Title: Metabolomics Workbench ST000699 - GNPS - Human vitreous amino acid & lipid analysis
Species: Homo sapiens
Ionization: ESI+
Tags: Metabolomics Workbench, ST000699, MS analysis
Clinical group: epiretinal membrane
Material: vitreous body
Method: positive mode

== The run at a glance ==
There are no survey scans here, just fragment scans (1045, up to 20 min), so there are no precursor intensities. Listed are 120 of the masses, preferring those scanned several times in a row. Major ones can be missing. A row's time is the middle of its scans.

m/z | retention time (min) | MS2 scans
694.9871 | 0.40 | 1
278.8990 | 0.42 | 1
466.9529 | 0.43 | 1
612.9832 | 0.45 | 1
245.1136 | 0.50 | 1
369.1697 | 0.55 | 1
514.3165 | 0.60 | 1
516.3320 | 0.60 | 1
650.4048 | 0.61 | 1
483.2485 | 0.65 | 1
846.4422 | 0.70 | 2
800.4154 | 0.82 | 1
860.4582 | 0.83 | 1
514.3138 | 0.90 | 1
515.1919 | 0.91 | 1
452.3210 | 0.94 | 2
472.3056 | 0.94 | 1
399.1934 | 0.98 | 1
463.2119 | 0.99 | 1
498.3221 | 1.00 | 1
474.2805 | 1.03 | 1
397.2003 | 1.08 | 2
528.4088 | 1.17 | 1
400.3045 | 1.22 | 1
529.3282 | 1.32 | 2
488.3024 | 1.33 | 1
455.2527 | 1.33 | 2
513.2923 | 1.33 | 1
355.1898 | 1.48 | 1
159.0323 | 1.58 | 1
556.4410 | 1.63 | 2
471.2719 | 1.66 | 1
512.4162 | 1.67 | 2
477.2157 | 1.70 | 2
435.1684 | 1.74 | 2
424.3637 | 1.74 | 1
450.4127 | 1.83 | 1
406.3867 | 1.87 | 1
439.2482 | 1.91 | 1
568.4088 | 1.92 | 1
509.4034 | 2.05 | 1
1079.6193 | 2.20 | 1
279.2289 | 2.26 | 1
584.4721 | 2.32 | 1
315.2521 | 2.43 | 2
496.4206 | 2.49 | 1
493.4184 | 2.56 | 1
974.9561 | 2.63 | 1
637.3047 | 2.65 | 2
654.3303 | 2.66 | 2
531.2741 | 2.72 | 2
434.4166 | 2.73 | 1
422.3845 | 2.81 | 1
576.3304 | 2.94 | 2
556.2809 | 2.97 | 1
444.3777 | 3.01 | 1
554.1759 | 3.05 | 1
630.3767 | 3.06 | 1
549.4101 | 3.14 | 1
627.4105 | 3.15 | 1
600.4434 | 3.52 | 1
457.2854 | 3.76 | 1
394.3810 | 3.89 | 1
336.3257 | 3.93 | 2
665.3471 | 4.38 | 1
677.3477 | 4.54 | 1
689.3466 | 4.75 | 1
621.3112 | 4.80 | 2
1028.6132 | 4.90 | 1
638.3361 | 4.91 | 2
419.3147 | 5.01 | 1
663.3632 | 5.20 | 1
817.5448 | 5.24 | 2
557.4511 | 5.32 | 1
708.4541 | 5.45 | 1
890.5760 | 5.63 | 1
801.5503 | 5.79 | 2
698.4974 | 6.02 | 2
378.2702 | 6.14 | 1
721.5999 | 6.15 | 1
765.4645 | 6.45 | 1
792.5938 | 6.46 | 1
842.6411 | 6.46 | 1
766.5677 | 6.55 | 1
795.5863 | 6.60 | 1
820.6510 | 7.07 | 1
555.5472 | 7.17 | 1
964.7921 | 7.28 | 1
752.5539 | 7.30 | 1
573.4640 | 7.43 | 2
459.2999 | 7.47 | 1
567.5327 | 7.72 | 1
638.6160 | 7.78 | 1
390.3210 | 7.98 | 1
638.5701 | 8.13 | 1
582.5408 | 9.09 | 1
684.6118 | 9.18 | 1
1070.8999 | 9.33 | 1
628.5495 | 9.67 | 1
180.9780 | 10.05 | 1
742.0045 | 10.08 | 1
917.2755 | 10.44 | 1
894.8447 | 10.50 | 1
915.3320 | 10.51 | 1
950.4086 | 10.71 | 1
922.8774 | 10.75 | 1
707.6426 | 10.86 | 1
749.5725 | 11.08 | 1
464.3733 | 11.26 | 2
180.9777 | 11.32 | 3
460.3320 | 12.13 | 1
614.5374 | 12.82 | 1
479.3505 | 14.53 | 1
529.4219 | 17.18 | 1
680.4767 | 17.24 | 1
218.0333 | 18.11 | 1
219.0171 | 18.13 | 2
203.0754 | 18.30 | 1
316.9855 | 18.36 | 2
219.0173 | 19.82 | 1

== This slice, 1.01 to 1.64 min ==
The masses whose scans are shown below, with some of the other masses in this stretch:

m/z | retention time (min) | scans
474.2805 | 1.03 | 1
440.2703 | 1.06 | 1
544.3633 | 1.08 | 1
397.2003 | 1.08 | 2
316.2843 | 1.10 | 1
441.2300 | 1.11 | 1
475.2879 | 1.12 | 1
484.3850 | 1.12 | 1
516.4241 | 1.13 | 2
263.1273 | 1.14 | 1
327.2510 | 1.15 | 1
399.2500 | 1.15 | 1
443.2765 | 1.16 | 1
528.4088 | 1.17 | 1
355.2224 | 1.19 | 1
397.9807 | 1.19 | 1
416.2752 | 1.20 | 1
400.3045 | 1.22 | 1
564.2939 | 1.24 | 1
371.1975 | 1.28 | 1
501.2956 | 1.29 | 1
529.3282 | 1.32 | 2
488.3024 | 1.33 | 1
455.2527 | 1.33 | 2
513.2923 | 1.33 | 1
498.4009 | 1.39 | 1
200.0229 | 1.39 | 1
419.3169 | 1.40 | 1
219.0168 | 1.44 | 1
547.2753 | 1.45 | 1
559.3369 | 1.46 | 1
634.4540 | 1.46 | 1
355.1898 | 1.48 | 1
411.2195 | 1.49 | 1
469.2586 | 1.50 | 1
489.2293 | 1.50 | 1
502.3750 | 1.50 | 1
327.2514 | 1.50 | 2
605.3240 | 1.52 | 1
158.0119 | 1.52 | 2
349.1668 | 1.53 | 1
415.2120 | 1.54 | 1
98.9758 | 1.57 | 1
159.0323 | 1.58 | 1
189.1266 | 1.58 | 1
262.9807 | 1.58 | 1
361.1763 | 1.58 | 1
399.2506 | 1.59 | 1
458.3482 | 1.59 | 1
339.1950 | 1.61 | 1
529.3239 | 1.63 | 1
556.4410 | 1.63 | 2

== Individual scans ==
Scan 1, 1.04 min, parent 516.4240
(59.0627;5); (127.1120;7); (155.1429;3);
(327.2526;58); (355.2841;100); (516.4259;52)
Ion C29H58NO6+, likely [M+NH4]+ of C29H54O6; structure open.
Assigned peaks:
- m/z 127.1120 C8H15O+
- m/z 327.2526 C19H35O4+ loss of C10H23NO2
- m/z 355.2841 C21H39O4+ loss of C8H19NO2
- m/z 516.4259 precursor

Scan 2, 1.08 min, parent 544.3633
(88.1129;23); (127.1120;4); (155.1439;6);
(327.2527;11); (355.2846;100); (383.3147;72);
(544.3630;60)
Formula candidates: C32H50NO6+ 0.59. If C32H50NO6+: assigned ions: 383.3147 C23H43O4+, 355.2846 C21H39O4+, 327.2527 C19H35O4+, 155.1439 C10H19O+, 88.1129 C5H14N+.

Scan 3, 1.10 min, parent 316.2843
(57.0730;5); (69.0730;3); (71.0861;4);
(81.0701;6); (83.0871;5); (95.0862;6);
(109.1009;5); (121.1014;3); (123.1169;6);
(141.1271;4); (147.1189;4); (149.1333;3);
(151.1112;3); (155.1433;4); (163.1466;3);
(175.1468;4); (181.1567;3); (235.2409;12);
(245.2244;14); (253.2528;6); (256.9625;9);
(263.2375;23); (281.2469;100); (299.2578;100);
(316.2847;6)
Ion C18H38NO3+, likely [M+NH4]+ of C18H34O3; structure open. Class: Fatty Acyls.
Chance of each structure for C18H34O3 [M+NH4]+:
- 10-Oxooctadecanoic acid, CCCCCCCCC(=O)CCCCCCCCC(=O)O: 0.19
- FA 18:1+1O, CCCCCCCCC1OC1CCCCCCCC(=O)O: 0.13
- 9-Oxooctadecanoic acid, CCCCCCCCCC(=O)CCCCCCCC(=O)O: 0.10
- 8-oxo-octadecanoic acid, CCCCCCCCCCC(=O)CCCCCCC(=O)O: 0.03
- 12-Oxooctadecanoic acid, CCCCCCC(=O)CCCCCCCCCCC(=O)O: 0.03
- something else: 0.52
Assigned peaks:
- m/z 81.0701 C6H9+
- m/z 95.0862 C7H11+
- m/z 109.1009 C8H13+
- m/z 123.1169 C9H15+
- m/z 141.1271 C9H17O+ loss of C9H21NO2
- m/z 155.1433 C10H19O+ loss of C8H19NO2
- m/z 235.2409 C17H31+
- m/z 253.2528 C17H33O+ loss of CH5NO2
- m/z 263.2375 C18H31O+ loss of 2 H2O + NH3
- m/z 281.2469 C18H33O2+ loss of H2O + NH3
- m/z 299.2578 C18H35O3+ loss of NH3
- m/z 316.2847 precursor

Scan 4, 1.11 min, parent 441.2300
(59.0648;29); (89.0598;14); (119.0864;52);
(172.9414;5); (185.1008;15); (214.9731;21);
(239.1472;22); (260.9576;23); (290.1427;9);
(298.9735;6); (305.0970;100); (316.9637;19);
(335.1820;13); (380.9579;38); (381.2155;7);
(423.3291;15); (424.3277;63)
Low-mass fragments fit 119.0864 C9H11+, 89.0598 C4H9O2+.

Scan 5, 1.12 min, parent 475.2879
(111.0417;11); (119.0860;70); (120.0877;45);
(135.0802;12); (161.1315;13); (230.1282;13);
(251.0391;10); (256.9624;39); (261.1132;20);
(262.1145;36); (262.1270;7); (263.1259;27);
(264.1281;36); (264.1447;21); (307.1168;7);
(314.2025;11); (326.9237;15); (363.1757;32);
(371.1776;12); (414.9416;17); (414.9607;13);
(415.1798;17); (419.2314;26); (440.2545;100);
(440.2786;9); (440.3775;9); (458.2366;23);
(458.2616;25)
Mass differences fit NH3 to 458.2616. Low-mass fragments fit 119.0860 C9H11+.

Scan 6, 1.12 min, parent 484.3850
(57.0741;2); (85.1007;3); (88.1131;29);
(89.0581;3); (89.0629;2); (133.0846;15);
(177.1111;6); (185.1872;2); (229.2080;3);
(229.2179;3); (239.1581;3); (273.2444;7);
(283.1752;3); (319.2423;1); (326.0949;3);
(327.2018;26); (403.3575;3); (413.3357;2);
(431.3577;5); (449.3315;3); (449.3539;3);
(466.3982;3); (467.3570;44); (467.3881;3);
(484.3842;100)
Low-mass fragments fit 88.1131 C5H14N+, 85.1007 C6H13+.

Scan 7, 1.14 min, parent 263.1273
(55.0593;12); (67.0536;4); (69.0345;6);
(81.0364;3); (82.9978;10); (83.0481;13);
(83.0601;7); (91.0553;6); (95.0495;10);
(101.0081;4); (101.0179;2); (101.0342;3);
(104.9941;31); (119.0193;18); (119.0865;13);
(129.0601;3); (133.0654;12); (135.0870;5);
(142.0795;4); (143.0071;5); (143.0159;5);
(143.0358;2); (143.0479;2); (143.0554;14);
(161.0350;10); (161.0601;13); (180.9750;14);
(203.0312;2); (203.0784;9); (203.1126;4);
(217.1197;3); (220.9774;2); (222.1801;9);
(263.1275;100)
Ion C15H19O4+, likely [M+H]+ of C15H18O4; structure open.

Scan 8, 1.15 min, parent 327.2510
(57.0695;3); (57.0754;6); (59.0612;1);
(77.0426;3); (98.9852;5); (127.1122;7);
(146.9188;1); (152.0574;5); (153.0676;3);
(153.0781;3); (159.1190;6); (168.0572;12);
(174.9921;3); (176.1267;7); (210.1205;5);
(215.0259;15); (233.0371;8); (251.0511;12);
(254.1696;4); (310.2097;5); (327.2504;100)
Low-mass fragments fit 59.0612 C2H7N2+, 57.0695 C4H9+.

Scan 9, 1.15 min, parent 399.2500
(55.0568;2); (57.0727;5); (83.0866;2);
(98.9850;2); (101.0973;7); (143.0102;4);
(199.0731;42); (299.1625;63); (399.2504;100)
Level 2: Tri(butoxyethyl)phosphate | C18H39O7P | [M+H]+ | CCCCOCCOP(=O)(OCCOCCCC)OCCOCCCC Isomers are not excluded. Class: Organic acids and derivatives / Organic phosphoric acids and derivatives.
Assigned peaks:
- m/z 83.0866 C6H11+
- m/z 98.9850 H4O4P+
- m/z 101.0973 C6H13O+ (*CCOCCCC)
- m/z 143.0102 C2H8O5P+
- m/z 199.0731 C6H16O5P+
- m/z 299.1625 C12H28O6P+ (*OP(=O)(OCCOCCCC)OCCOCCCC)
- m/z 399.2504 precursor

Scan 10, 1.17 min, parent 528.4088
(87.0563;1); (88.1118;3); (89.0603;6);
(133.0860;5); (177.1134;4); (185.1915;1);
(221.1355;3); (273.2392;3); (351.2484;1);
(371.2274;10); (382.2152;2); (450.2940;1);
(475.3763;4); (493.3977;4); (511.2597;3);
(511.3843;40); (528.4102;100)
Tentatively CCCCCCCCCCOCCOCCOCCOCCOCCOCCOCCOCCO or a related isomer (C26H54O9, [M+NH4]+). Class: Organooxygen compounds.
Assigned peaks:
- m/z 89.0603 C4H9O2+
- m/z 133.0860 C6H13O3+
- m/z 177.1134 C8H17O4+
- m/z 371.2274 C16H35O9+ loss of C10H23N
- m/z 511.3843 C26H55O9+ loss of NH3
- m/z 528.4102 precursor

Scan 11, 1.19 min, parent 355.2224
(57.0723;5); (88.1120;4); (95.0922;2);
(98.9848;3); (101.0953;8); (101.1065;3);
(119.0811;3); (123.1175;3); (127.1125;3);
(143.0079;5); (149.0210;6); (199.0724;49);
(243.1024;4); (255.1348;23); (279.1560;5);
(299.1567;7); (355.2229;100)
Low-mass fragments fit 127.1125 C8H15O+, 123.1175 C9H15+, 119.0811 C4H11N2O2+, 101.1065 C5H13N2+, 88.1120 C5H14N+.

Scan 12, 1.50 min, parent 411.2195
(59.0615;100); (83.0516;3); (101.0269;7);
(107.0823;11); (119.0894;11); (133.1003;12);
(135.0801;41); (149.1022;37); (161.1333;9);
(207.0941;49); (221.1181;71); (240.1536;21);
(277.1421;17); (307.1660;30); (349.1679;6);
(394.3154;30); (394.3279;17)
Low-mass fragments fit 161.1333 C12H17+, 59.0615 C2H7N2+.

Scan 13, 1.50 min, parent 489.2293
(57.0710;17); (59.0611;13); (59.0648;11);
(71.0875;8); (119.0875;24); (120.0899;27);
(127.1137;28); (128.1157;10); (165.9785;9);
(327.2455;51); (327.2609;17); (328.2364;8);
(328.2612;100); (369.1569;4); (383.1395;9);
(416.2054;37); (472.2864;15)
Low-mass fragments fit 59.0611 C2H7N2+, 57.0710 C4H9+.

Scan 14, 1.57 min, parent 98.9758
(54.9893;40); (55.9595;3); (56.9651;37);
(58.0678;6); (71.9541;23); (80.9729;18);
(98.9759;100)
Likely inorganic or metal-containing ion.

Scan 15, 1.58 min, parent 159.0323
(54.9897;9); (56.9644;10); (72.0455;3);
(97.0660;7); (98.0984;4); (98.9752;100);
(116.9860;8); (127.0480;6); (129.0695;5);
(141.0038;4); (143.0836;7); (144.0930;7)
Likely inorganic or metal-containing ion.

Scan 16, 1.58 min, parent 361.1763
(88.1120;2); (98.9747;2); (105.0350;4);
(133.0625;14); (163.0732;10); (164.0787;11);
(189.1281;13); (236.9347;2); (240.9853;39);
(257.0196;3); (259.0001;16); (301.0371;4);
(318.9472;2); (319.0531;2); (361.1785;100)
Ion formula probably C22H26NaO3+.

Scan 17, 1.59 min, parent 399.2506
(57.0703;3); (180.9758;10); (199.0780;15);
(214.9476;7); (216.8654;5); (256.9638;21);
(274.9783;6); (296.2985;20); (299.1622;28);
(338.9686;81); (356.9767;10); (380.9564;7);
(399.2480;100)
Ion formula probably C18H40O7P+.

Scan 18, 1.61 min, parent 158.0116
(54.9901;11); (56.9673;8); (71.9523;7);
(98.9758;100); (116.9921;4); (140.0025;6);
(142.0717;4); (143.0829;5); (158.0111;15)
Likely inorganic or metal-containing ion.

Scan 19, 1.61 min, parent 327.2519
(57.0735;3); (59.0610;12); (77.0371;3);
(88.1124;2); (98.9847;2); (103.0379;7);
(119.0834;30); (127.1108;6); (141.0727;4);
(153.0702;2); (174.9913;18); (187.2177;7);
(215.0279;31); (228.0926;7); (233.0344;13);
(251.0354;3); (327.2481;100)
Low-mass fragments fit 88.1124 C5H14N+, 59.0610 C2H7N2+.

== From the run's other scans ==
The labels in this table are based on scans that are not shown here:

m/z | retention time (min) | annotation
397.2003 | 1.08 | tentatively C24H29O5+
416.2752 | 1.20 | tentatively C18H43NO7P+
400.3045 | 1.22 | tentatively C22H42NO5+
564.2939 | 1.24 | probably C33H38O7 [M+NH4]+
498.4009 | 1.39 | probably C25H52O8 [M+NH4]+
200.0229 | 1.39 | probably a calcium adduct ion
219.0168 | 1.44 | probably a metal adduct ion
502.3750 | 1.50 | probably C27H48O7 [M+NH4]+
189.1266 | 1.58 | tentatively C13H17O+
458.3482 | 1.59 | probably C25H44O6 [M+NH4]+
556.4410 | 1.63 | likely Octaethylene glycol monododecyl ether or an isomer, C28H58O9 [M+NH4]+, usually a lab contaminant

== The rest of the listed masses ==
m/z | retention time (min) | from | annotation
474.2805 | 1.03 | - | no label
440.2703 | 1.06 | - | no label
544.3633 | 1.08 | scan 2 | no label
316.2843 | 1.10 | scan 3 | probably C18H34O3 [M+NH4]+
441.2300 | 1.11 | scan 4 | no label
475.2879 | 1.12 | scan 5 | no label
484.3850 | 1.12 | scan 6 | no label
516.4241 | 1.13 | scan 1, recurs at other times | probably C29H54O6 [M+NH4]+ (perhaps background, or a peak's tail)
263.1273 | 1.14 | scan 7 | probably C15H18O4 [M+H]+
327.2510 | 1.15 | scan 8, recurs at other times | no label (perhaps background, or a peak's tail)
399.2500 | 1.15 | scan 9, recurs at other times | putatively Tri(butoxyethyl)phosphate, C18H39O7P [M+H]+, usually a lab contaminant (perhaps background, or a peak's tail)
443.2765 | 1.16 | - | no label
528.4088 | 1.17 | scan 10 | tentatively CCCCCCCCCCOCCOCCOCCOCCOCCOCCOCCOCCO or an isomer, C26H54O9 [M+NH4]+, usually a lab contaminant
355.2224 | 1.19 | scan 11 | no label
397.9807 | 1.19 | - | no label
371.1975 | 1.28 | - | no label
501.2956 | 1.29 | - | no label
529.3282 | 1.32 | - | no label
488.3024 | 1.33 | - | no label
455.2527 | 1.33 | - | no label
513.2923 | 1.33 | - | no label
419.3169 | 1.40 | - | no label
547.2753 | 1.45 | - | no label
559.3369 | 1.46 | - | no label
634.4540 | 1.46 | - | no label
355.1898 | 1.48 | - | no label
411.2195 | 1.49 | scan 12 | no label
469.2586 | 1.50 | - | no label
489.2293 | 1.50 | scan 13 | no label
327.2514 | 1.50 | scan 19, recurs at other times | no label (perhaps background, or a peak's tail)
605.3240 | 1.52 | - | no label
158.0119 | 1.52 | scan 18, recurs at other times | probably an inorganic or metal-containing ion (perhaps background, or a peak's tail)
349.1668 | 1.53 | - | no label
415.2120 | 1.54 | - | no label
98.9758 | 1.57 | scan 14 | probably an inorganic or metal-containing ion
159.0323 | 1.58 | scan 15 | probably an inorganic or metal-containing ion
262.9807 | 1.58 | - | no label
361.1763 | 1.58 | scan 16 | tentatively C22H26NaO3+
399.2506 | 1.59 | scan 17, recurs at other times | tentatively C18H40O7P+ (perhaps background, or a peak's tail)
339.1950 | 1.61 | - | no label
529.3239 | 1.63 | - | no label